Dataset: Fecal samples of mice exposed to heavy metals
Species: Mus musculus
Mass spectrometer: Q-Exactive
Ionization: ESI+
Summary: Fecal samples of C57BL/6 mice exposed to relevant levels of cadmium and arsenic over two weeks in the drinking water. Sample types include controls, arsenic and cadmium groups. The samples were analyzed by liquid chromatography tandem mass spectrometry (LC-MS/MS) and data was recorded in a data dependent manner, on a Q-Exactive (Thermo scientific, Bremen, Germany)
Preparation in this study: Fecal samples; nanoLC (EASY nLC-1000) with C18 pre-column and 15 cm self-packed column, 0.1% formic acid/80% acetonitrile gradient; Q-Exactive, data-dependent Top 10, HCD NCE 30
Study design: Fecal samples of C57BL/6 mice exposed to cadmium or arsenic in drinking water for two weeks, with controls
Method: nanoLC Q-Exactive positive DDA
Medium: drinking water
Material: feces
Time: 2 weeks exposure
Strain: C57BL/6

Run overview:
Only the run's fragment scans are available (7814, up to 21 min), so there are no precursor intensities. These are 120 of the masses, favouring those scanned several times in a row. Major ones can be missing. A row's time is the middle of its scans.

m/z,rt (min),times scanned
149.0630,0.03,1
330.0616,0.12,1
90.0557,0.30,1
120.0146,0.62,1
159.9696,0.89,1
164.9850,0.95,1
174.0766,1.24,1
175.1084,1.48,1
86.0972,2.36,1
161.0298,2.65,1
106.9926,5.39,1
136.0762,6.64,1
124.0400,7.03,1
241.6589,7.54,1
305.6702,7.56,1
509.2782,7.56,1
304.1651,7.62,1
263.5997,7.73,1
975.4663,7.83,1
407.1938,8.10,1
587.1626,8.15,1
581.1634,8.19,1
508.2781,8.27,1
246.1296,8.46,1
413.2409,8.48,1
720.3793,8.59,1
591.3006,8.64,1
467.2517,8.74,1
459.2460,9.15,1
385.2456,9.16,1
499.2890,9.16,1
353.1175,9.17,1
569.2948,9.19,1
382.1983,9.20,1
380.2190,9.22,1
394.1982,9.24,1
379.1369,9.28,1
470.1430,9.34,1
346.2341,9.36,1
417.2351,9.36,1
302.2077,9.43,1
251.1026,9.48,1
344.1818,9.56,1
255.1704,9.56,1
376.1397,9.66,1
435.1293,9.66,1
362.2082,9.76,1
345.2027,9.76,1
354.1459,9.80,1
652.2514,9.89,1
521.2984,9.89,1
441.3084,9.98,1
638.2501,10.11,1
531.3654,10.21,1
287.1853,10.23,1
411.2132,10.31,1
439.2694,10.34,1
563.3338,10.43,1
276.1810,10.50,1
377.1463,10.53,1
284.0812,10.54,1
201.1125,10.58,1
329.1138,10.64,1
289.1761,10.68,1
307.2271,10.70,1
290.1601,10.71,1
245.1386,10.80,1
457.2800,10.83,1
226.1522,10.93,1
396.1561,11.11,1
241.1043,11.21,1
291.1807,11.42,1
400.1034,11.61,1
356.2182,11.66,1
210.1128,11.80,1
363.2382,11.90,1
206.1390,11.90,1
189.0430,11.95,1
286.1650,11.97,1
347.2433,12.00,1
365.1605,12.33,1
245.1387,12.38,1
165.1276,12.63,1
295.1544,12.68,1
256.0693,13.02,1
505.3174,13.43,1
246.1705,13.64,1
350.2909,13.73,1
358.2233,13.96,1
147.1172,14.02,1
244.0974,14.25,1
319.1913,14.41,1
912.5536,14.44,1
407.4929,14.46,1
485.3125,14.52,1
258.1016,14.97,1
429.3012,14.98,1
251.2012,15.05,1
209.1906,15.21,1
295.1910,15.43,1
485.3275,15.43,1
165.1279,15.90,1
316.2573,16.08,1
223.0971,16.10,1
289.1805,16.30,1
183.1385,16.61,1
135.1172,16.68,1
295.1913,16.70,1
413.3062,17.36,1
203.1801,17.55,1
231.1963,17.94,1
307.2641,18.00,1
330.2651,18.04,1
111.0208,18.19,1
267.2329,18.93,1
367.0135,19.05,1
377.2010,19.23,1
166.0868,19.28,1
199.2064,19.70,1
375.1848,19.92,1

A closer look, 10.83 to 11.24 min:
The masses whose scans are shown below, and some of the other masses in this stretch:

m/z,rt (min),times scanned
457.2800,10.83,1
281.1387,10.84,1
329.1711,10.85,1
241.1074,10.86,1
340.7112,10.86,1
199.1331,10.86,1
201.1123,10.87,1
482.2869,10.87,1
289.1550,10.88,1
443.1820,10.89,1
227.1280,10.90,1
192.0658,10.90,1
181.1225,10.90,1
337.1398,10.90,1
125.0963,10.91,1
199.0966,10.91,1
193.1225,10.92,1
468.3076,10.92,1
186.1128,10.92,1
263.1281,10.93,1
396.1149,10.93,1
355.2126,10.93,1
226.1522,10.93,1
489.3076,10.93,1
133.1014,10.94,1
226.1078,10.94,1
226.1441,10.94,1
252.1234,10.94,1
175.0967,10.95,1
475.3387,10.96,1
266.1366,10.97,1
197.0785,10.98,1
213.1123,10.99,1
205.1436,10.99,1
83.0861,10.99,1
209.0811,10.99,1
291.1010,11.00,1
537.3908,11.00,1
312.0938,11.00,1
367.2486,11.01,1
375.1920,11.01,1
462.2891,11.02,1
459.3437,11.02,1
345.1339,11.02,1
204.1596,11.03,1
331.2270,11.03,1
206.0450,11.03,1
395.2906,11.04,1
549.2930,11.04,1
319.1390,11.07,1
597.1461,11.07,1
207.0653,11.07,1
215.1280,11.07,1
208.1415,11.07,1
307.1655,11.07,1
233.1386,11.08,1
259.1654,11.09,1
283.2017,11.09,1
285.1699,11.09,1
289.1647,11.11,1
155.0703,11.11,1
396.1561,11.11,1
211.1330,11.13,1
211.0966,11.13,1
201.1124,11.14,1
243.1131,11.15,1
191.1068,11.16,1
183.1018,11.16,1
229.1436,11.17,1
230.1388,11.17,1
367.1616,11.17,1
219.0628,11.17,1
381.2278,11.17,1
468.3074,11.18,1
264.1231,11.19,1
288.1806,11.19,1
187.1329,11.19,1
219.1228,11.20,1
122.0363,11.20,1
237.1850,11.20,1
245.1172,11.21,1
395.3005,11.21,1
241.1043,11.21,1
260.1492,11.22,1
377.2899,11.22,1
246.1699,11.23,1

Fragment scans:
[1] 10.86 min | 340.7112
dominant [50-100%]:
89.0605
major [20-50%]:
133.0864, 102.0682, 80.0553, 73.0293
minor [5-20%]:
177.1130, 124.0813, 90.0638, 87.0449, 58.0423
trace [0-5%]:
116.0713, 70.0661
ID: By mass alone: 89.0605 C4H9O2+, 87.0449 C4H7O2+, 73.0293 C3H5O2+. No formula scored well. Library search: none.

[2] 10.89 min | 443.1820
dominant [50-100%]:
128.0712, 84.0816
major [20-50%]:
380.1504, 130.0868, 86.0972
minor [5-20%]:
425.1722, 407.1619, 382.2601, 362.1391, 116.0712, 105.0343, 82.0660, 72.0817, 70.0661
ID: Tentative composition C23H27N2O7+.
Peaks: 425.1722: C23H25N2O6+ | 407.1619: C23H23N2O5+ | 380.1504: C22H22NO5+ | 362.1391: C22H20NO4+ | 130.0868: C6H12NO2+ | 128.0712: C6H10NO2+ | 116.0712: C5H10NO2+ | 105.0343: C7H5O+ | 86.0972: C5H12N+ | 84.0816: C5H10N+ | 82.0660: C5H8N+ | 72.0817: C4H10N+ | 70.0661: C4H8N+

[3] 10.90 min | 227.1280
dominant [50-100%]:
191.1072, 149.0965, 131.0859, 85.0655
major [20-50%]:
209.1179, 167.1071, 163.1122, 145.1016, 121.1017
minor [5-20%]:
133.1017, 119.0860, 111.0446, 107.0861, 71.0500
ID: The ion is C12H19O4+. Likely class: Fatty Acyls.
Peaks: 209.1179: C12H17O3+ | 191.1072: C12H15O2+ | 167.1071: C10H15O2+ | 163.1122: C11H15O+ | 149.0965: C10H13O+ | 145.1016: C11H13+ | 133.1017: C10H13+ | 131.0859: C10H11+ | 121.1017: C9H13+ | 119.0860: C9H11+ | 111.0446: C6H7O2+ | 107.0861: C8H11+ | 85.0655: C5H9O+ | 71.0500: C4H7O+

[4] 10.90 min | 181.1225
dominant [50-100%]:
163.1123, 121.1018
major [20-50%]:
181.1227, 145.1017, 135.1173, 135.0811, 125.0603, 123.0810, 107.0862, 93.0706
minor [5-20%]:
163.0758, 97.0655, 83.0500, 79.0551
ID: The ion is C11H17O2+.
Peaks: 181.1227: C11H17O2+ (precursor) | 163.1123: C11H15O+ | 145.1017: C11H13+ | 135.1173: C10H15+ | 135.0811: C9H11O+ | 125.0603: C7H9O2+ | 123.0810: C8H11O+ | 121.1018: C9H13+ | 107.0862: C8H11+ | 97.0655: C6H9O+ | 93.0706: C7H9+ | 83.0500: C5H7O+ | 79.0551: C6H7+

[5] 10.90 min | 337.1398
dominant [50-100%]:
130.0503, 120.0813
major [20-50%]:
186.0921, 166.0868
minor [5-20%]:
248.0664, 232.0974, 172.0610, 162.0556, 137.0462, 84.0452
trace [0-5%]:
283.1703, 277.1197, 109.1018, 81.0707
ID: Likely formula C16H20N2O6 ([M+H]+, ion C16H21N2O6+). Likely class: Carboxylic acids and derivatives.
Candidates for C16H20N2O6 [M+H]+, with the chance of each: CC(=O)NC(CCC(=O)NC(Cc1ccccc1)C(=O)O)C(=O)O (in silico) 19% | not listed 81%
Peaks: 277.1197: C14H17N2O4+ | 232.0974: C13H14NO3+ | 186.0921: C12H12NO+ | 172.0610: C7H10NO4+ | 166.0868: C9H12NO2+ | 162.0556: C9H8NO2+ | 130.0503: C5H8NO3+ | 120.0813: C8H10N+ | 84.0452: C4H6NO+ | 81.0707: C6H9+

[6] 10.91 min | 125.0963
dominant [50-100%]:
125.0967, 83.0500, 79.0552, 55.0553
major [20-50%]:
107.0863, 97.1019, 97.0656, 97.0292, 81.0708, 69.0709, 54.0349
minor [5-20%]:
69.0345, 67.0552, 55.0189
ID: The ion is C8H13O+.
Peaks: 125.0967: C8H13O+ (precursor) | 107.0863: C8H11+ | 97.1019: C7H13+ | 97.0656: C6H9O+ | 83.0500: C5H7O+ | 81.0708: C6H9+ | 79.0552: C6H7+ | 69.0709: C5H9+ | 69.0345: C4H5O+ | 67.0552: C5H7+ | 55.0553: C4H7+ | 55.0189: C3H3O+

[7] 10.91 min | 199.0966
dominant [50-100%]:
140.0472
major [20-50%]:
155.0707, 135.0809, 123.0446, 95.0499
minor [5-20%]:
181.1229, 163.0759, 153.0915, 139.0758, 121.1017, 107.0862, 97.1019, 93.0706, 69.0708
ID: Likely formula C10H14O4 ([M+H]+, ion C10H15O4+).
Peaks: 163.0759: C10H11O2+ | 155.0707: C8H11O3+ | 153.0915: C9H13O2+ | 140.0472: C7H8O3+• | 139.0758: C8H11O2+ | 135.0809: C9H11O+ | 123.0446: C7H7O2+ | 121.1017: C9H13+ | 107.0862: C8H11+ | 97.1019: C7H13+ | 95.0499: C6H7O+ | 93.0706: C7H9+ | 69.0708: C5H9+

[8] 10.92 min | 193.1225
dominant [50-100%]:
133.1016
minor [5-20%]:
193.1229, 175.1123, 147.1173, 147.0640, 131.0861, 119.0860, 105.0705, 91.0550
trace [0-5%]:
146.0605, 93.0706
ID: The ion is C12H17O2+.
Peaks: 193.1229: C12H17O2+ (precursor) | 175.1123: C12H15O+ | 147.1173: C11H15+ | 133.1016: C10H13+ | 131.0861: C10H11+ | 119.0860: C9H11+ | 105.0705: C8H9+ | 91.0550: C7H7+

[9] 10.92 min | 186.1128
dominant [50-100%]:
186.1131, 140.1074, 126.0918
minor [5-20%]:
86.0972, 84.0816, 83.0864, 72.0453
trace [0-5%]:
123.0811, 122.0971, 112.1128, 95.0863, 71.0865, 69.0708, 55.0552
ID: The ion is C9H16NO3+. This ion alone may not settle the call.
Peaks: 186.1131: C9H16NO3+ (precursor) | 83.0864: C6H11+ | 69.0708: C5H9+

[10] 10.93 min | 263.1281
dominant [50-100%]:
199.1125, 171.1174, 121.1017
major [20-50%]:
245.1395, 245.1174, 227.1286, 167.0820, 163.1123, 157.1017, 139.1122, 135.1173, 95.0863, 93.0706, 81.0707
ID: Level 4: C15H19O4+.
Peaks: 245.1174: C15H17O3+ | 199.1125: C14H15O+ | 171.1174: C13H15+ | 163.1123: C11H15O+ | 157.1017: C12H13+ | 139.1122: C9H15O+ | 135.1173: C10H15+ | 121.1017: C9H13+ | 95.0863: C7H11+ | 93.0706: C7H9+ | 81.0707: C6H9+

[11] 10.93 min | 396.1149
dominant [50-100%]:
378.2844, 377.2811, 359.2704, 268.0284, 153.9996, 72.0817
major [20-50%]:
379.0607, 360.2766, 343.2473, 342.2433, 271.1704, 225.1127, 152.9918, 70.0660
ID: By mass alone: 72.0817 C4H10N+, 70.0660 C4H8N+. No formula scored well. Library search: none.

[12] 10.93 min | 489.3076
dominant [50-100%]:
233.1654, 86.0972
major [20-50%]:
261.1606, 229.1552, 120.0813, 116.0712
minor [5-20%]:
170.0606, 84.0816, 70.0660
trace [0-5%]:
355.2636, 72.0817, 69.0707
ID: Likely formula C26H40N4O5 ([M+H]+, ion C26H41N4O5+). Likely class: Polypeptides.
Candidates for C26H40N4O5 [M+H]+, with the chance of each: CCC(C)C(N)C(=O)NC(Cc1ccccc1)C(=O)NC(C(=O)N1CCCC1C(=O)O)C(C)CC (in silico) 9% | CCC(C)C(N)C(=O)NC(Cc1ccccc1)C(=O)NC(CC(C)C)C(=O)N1CCCC1C(=O)O (in silico) 3% | CCC(C)C(NC(=O)C(Cc1ccccc1)NC(=O)C(N)CC(C)C)C(=O)N1CCCC1C(=O)O (in silico) 3% | not listed 85%
Peaks: 261.1606: C15H21N2O2+ | 233.1654: C14H21N2O+ | 229.1552: C11H21N2O3+ | 170.0606: C11H8NO+ | 120.0813: C8H10N+ | 116.0712: C5H10NO2+ | 86.0972: C5H12N+ | 84.0816: C5H10N+ | 70.0660: C4H8N+

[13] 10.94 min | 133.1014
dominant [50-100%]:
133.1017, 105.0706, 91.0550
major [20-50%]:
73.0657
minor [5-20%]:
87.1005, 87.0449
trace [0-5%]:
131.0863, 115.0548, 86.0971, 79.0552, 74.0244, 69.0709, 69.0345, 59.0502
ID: The ion is C10H13+.
Peaks: 133.1017: C10H13+ (precursor) | 105.0706: C8H9+ | 91.0550: C7H7+ | 79.0552: C6H7+ | 69.0709: C5H9+

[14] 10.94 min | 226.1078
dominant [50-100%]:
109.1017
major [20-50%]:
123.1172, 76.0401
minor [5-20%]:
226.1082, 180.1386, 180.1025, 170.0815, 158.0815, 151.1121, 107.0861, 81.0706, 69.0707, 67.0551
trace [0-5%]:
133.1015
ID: Tentative composition C11H16NO4+.
Peaks: 226.1082: C11H16NO4+ (precursor) | 180.1025: C10H14NO2+ | 170.0815: C8H12NO3+ | 158.0815: C7H12NO3+ | 151.1121: C10H15O+ | 133.1015: C10H13+ | 123.1172: C9H15+ | 109.1017: C8H13+ | 107.0861: C8H11+ | 81.0706: C6H9+ | 76.0401: C2H6NO2+ | 69.0707: C5H9+ | 67.0551: C5H7+

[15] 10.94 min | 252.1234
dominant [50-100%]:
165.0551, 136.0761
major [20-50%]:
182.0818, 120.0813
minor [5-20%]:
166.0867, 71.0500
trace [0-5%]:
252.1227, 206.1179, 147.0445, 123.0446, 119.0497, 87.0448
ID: C13H17NO4, seen as [M+H]+. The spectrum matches Tyr-C4:0, CCCC(=O)NC(Cc1ccc(O)cc1)C(=O)O (MSI level 2).
Peaks: 252.1227: C13H18NO4+ (precursor) | 206.1179: C12H16NO2+ | 182.0818: C9H12NO3+ | 166.0867: C9H12NO2+ | 165.0551: C9H9O3+ | 147.0445: C9H7O2+ | 136.0761: C8H10NO+ tyrosine immonium | 123.0446: C7H7O2+ | 120.0813: C8H10N+ phenylalanine immonium | 119.0497: C8H7O+ | 87.0448: C4H7O2+ | 71.0500: C4H7O+

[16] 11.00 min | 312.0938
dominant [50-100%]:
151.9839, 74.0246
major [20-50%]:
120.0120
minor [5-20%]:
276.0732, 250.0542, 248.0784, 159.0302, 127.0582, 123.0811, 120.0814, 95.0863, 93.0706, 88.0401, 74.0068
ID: Neutral losses: CH2O2 + H2O to 248.0784. Ranked ion formulas (unconfirmed): C11H22NO5S2+, score 0.73. If right, neutral C11H21NO5S2, [M+H]+. If C11H22NO5S2+: fragment formulas: 276.0732 C11H18NO3S2+, 248.0784 C10H18NO2S2+, 151.9839 C3H6NO2S2+, 127.0582 C7H11S+, 123.0811 C8H11O+, 120.0814 C8H10N+, 120.0120 C3H6NO2S+, 95.0863 C7H11+, 93.0706 C7H9+, 88.0401 C3H6NO2+, 74.0246 C2H4NO2+, 74.0068 C2H4NS+. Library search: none.

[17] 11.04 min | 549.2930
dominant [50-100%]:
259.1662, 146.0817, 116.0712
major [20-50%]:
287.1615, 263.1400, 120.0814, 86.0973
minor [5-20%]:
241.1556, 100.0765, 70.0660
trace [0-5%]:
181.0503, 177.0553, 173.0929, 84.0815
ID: Tentative composition C27H41N4O8+.
Peaks: 287.1615: C13H23N2O5+ | 263.1400: C14H19N2O3+ | 259.1662: C12H23N2O4+ | 241.1556: C12H21N2O3+ | 173.0929: C7H13N2O3+ | 146.0817: C6H12NO3+ | 120.0814: C8H10N+ | 116.0712: C5H10NO2+ | 100.0765: C5H10NO+ | 86.0973: C5H12N+ | 84.0815: C5H10N+ | 70.0660: C4H8N+

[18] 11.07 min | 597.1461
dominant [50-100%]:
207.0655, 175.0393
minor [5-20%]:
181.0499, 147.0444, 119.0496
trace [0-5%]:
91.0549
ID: Tentative composition C26H29O16+. Likely class: Organooxygen compounds.
Peaks: 207.0655: C11H11O4+ | 181.0499: C9H9O4+ | 175.0393: C10H7O3+ | 147.0444: C9H7O2+ | 119.0496: C8H7O+

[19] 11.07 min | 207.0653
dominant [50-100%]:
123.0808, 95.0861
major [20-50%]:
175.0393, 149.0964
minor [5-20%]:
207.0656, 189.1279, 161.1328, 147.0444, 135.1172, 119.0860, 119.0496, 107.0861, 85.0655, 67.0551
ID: The ion is C11H11O4+.

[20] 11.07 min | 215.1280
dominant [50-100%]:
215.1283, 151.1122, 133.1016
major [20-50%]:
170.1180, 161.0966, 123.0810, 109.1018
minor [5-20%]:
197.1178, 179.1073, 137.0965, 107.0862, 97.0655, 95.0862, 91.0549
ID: Tentatively the lipid FA 11:2;O2 (C11H18O4, [M+H]+).
Peaks: 215.1283: C11H19O4+ (precursor) | 197.1178: C11H17O3+ | 179.1073: C11H15O2+ | 161.0966: C11H13O+ | 151.1122: C10H15O+ | 137.0965: C9H13O+ | 133.1016: C10H13+ | 123.0810: C8H11O+ | 109.1018: C8H13+ | 107.0862: C8H11+ | 97.0655: C6H9O+ | 95.0862: C7H11+ | 91.0549: C7H7+

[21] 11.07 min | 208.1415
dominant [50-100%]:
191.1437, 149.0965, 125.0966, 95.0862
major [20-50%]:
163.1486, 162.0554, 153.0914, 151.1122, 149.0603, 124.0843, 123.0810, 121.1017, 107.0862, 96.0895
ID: Tentative composition C13H19O2+. The selected precursor is its M+1 isotope peak.

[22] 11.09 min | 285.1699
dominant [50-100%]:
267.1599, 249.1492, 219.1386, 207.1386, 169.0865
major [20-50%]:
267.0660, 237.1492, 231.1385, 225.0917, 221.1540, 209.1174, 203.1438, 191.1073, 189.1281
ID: Neutral losses: H2O to 267.1599, 2 H2O to 249.1492, 3 H2O to 231.1385, CH2O2 + H2O to 221.1540. No formula scored well. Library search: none.

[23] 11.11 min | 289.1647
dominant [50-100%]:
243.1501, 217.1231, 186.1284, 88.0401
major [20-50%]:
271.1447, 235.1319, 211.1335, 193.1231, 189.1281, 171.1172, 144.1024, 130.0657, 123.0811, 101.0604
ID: By mass alone: 130.0657 C9H8N+, 101.0604 C5H9O2+, 88.0401 C3H6NO2+. No formula scored well. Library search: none.

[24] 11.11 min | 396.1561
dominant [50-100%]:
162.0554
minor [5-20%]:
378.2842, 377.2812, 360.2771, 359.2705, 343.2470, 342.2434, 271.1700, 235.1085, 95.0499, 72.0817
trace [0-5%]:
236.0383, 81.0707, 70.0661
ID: Tentative composition C21H22N3O5+.
Peaks: 235.1085: C12H15N2O3+ | 162.0554: C9H8NO2+ | 95.0499: C6H7O+ | 72.0817: C4H10N+ | 70.0661: C4H8N+

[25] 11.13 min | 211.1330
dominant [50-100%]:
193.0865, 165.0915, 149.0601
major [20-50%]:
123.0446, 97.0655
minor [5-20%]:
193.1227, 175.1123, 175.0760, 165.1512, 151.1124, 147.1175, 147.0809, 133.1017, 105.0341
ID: Likely formula C12H18O3 ([M+H]+, ion C12H19O3+).
Peaks: 193.1227: C12H17O2+ | 175.1123: C12H15O+ | 165.0915: C10H13O2+ | 151.1124: C10H15O+ | 149.0601: C9H9O2+ | 147.1175: C11H15+ | 147.0809: C10H11O+ | 133.1017: C10H13+ | 123.0446: C7H7O2+ | 105.0341: C7H5O+ | 97.0655: C6H9O+

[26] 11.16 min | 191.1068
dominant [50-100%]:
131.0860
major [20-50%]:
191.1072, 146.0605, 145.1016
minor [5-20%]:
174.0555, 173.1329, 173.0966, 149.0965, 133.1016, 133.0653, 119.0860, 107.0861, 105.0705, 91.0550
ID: The ion is C12H15O2+.
Peaks: 191.1072: C12H15O2+ (precursor) | 173.0966: C12H13O+ | 149.0965: C10H13O+ | 145.1016: C11H13+ | 133.1016: C10H13+ | 133.0653: C9H9O+ | 131.0860: C10H11+ | 119.0860: C9H11+ | 107.0861: C8H11+ | 105.0705: C8H9+ | 91.0550: C7H7+

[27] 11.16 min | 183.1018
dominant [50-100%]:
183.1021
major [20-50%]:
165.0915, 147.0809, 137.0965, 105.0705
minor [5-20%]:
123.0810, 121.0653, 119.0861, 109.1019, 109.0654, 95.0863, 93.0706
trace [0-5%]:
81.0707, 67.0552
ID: Likely formula C10H14O3 ([M+H]+, ion C10H15O3+).
Peaks: 183.1021: C10H15O3+ (precursor) | 165.0915: C10H13O2+ | 147.0809: C10H11O+ | 137.0965: C9H13O+ | 123.0810: C8H11O+ | 121.0653: C8H9O+ | 119.0861: C9H11+ | 109.1019: C8H13+ | 109.0654: C7H9O+ | 105.0705: C8H9+ | 95.0863: C7H11+ | 93.0706: C7H9+ | 81.0707: C6H9+ | 67.0552: C5H7+

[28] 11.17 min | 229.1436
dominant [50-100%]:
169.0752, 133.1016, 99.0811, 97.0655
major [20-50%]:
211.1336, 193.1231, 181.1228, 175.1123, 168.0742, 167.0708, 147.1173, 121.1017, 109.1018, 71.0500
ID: The ion is C12H21O4+. Possibly formed in the source.
Peaks: 211.1336: C12H19O3+ | 193.1231: C12H17O2+ | 181.1228: C11H17O2+ | 175.1123: C12H15O+ | 167.0708: C9H11O3+ | 147.1173: C11H15+ | 133.1016: C10H13+ | 121.1017: C9H13+ | 109.1018: C8H13+ | 99.0811: C6H11O+ | 97.0655: C6H9O+ | 71.0500: C4H7O+

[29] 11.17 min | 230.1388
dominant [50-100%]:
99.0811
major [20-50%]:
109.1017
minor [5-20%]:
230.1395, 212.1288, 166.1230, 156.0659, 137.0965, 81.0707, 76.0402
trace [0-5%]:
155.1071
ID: The ion is C11H20NO4+. Likely class: Carboxylic acids and derivatives.
Peaks: 230.1395: C11H20NO4+ (precursor) | 212.1288: C11H18NO3+ | 166.1230: C10H16NO+ | 156.0659: C7H10NO3+ | 155.1071: C9H15O2+ | 137.0965: C9H13O+ | 109.1017: C8H13+ | 99.0811: C6H11O+ | 81.0707: C6H9+ | 76.0402: C2H6NO2+

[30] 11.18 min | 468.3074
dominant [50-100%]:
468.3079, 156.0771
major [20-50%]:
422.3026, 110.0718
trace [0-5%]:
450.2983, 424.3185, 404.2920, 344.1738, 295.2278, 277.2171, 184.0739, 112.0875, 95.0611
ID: Level 3: related to *NC(Cc1cnc[nH]1)C(=O)O with * = one 13:1 alkyl chain, with +C5H8O4 (+132.0423 Da). Likely C24H41N3O6, observed as [M+H]+. Treat the relationship as a lead only.
Peaks: 468.3079: C24H42N3O6+ (precursor) | 424.3185: C23H42N3O4+ | 422.3026: C23H40N3O4+ | 156.0771: C6H10N3O2+ | 112.0875: C5H10N3+ | 110.0718: C5H8N3+ | 95.0611: C5H7N2+

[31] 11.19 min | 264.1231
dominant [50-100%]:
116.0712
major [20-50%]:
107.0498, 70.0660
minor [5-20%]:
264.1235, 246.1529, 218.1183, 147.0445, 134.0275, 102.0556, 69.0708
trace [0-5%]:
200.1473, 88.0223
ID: Likely formula C14H17NO4 ([M+H]+, ion C14H18NO4+). Likely class: Carboxylic acids and derivatives.
Candidates for C14H17NO4 [M+H]+, with the chance of each: O=C(O)C1CCCN1C(=O)CCc1ccc(O)cc1 (in silico) 20% | not listed 80%
Peaks: 264.1235: C14H18NO4+ (precursor) | 218.1183: C13H16NO2+ | 147.0445: C9H7O2+ | 116.0712: C5H10NO2+ | 107.0498: C7H7O+ | 102.0556: C4H8NO2+ | 70.0660: C4H8N+ | 69.0708: C5H9+

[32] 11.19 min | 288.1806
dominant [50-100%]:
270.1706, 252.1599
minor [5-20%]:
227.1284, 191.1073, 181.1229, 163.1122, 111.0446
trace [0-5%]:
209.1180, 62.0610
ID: Likely formula C14H25NO5 ([M+H]+, ion C14H26NO5+).
Candidates for C14H25NO5 [M+H]+, with the chance of each: O=C(O)CCCCCCCC(=O)CCC(=O)NCCO 16% | not listed 84%
Peaks: 270.1706: C14H24NO4+ | 252.1599: C14H22NO3+ | 227.1284: C12H19O4+ | 191.1073: C12H15O2+ | 181.1229: C11H17O2+ | 163.1122: C11H15O+ | 111.0446: C6H7O2+ | 62.0610: C2H8NO+

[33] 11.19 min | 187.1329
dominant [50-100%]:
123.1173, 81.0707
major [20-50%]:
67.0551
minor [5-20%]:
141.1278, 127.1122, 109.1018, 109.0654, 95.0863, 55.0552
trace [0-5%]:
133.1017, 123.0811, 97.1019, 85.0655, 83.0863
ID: Likely formula C10H18O3 ([M+H]+, ion C10H19O3+).
Peaks: 141.1278: C9H17O+ | 133.1017: C10H13+ | 127.1122: C8H15O+ | 123.1173: C9H15+ | 109.1018: C8H13+ | 109.0654: C7H9O+ | 95.0863: C7H11+ | 85.0655: C5H9O+ | 81.0707: C6H9+ | 67.0551: C5H7+ | 55.0552: C4H7+

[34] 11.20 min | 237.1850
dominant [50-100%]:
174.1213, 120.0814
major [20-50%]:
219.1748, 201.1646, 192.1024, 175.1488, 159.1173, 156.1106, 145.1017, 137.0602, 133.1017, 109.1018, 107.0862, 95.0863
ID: Neutral losses: H2O to 219.1748, 2 H2O to 201.1646. By mass alone: 133.1017 C10H13+, 109.1018 C8H13+, 107.0862 C8H11+, 95.0863 C7H11+. No formula scored well. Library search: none.

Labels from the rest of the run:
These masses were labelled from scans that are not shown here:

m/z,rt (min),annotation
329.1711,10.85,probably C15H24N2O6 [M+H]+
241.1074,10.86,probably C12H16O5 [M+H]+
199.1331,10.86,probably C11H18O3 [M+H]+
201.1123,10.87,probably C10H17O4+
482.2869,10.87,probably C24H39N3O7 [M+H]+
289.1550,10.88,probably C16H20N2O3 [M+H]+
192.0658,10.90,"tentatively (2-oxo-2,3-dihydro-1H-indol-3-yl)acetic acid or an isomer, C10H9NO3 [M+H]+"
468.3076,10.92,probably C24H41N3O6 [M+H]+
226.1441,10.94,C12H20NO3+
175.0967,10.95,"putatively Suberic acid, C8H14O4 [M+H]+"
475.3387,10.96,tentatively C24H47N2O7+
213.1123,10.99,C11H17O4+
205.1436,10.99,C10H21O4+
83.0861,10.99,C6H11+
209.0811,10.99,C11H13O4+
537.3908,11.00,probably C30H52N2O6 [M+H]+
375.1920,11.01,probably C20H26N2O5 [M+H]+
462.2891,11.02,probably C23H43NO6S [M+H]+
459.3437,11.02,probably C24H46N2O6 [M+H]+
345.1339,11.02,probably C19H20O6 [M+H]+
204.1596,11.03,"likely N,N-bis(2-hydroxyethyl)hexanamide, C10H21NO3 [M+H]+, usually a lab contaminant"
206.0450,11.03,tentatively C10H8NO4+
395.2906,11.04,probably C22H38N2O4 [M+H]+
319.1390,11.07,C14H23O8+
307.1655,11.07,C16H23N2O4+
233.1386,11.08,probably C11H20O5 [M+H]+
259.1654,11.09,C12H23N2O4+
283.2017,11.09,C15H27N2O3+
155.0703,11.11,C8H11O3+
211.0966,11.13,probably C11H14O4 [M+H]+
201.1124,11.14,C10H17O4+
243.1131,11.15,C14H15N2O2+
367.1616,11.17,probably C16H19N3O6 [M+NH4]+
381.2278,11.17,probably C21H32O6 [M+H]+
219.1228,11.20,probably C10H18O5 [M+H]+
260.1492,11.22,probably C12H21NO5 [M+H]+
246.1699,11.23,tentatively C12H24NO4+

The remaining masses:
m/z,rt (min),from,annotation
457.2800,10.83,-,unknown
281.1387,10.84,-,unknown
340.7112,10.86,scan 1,unknown
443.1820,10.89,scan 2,tentatively C23H27N2O7+
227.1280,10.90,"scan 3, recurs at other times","C12H19O4+ (perhaps background, or a peak's tail)"
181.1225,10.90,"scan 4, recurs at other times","C11H17O2+ (perhaps background, or a peak's tail)"
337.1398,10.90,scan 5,probably C16H20N2O6 [M+H]+
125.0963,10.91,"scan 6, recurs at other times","C8H13O+ (perhaps background, or a peak's tail)"
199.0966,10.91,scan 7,probably C10H14O4 [M+H]+
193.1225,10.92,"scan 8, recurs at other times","C12H17O2+ (perhaps background, or a peak's tail)"
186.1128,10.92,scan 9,probably C9H16NO3+
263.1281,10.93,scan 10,C15H19O4+
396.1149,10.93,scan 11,unknown
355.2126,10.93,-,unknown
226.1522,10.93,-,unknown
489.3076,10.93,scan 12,probably C26H40N4O5 [M+H]+
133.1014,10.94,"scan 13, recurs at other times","C10H13+ (perhaps background, or a peak's tail)"
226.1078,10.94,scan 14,tentatively C11H16NO4+
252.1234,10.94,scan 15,"putatively Tyr-C4:0, C13H17NO4 [M+H]+"
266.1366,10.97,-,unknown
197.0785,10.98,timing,probably [M+Na]+ of the molecule that gives 175.0967 (putatively Suberic acid)
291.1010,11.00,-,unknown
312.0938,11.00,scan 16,unknown
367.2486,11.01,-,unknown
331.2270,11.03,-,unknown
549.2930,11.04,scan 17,tentatively C27H41N4O8+
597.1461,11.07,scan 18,tentatively C26H29O16+
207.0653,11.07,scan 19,probably C11H11O4+
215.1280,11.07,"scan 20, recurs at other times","tentatively FA 11:2;O2, C11H18O4 [M+H]+ (perhaps background, or a peak's tail)"
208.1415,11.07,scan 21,perhaps an isotope peak of C13H19O2+
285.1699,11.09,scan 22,unknown
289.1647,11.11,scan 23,unknown
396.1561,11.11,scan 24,tentatively C21H22N3O5+
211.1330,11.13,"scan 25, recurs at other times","probably C12H18O3 [M+H]+ (perhaps background, or a peak's tail)"
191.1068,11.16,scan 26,C12H15O2+
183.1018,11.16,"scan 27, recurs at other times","probably C10H14O3 [M+H]+ (perhaps background, or a peak's tail)"
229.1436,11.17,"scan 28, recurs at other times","C12H21O4+ (perhaps background, or a peak's tail)"
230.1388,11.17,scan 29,C11H20NO4+
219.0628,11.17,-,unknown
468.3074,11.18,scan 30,probably C24H41N3O6 [M+H]+
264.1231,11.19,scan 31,probably C14H17NO4 [M+H]+
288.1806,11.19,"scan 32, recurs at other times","probably C14H25NO5 [M+H]+ (perhaps background, or a peak's tail)"
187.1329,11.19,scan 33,probably C10H18O3 [M+H]+
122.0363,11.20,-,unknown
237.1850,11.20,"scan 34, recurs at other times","unknown (perhaps background, or a peak's tail)"
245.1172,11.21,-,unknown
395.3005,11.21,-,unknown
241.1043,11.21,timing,probably [M+Na]+ of the molecule that gives 219.1228 (C10H18O5)
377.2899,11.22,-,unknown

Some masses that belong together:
- At 10.95 min, 2 masses probably come from one molecule, putatively Suberic acid (C8H14O4): 175.0967 [M+H]+ and 197.0785 [M+Na]+.
- At 11.20 min, 2 masses probably come from one molecule, C10H18O5: 219.1228 [M+H]+ and 241.1043 [M+Na]+.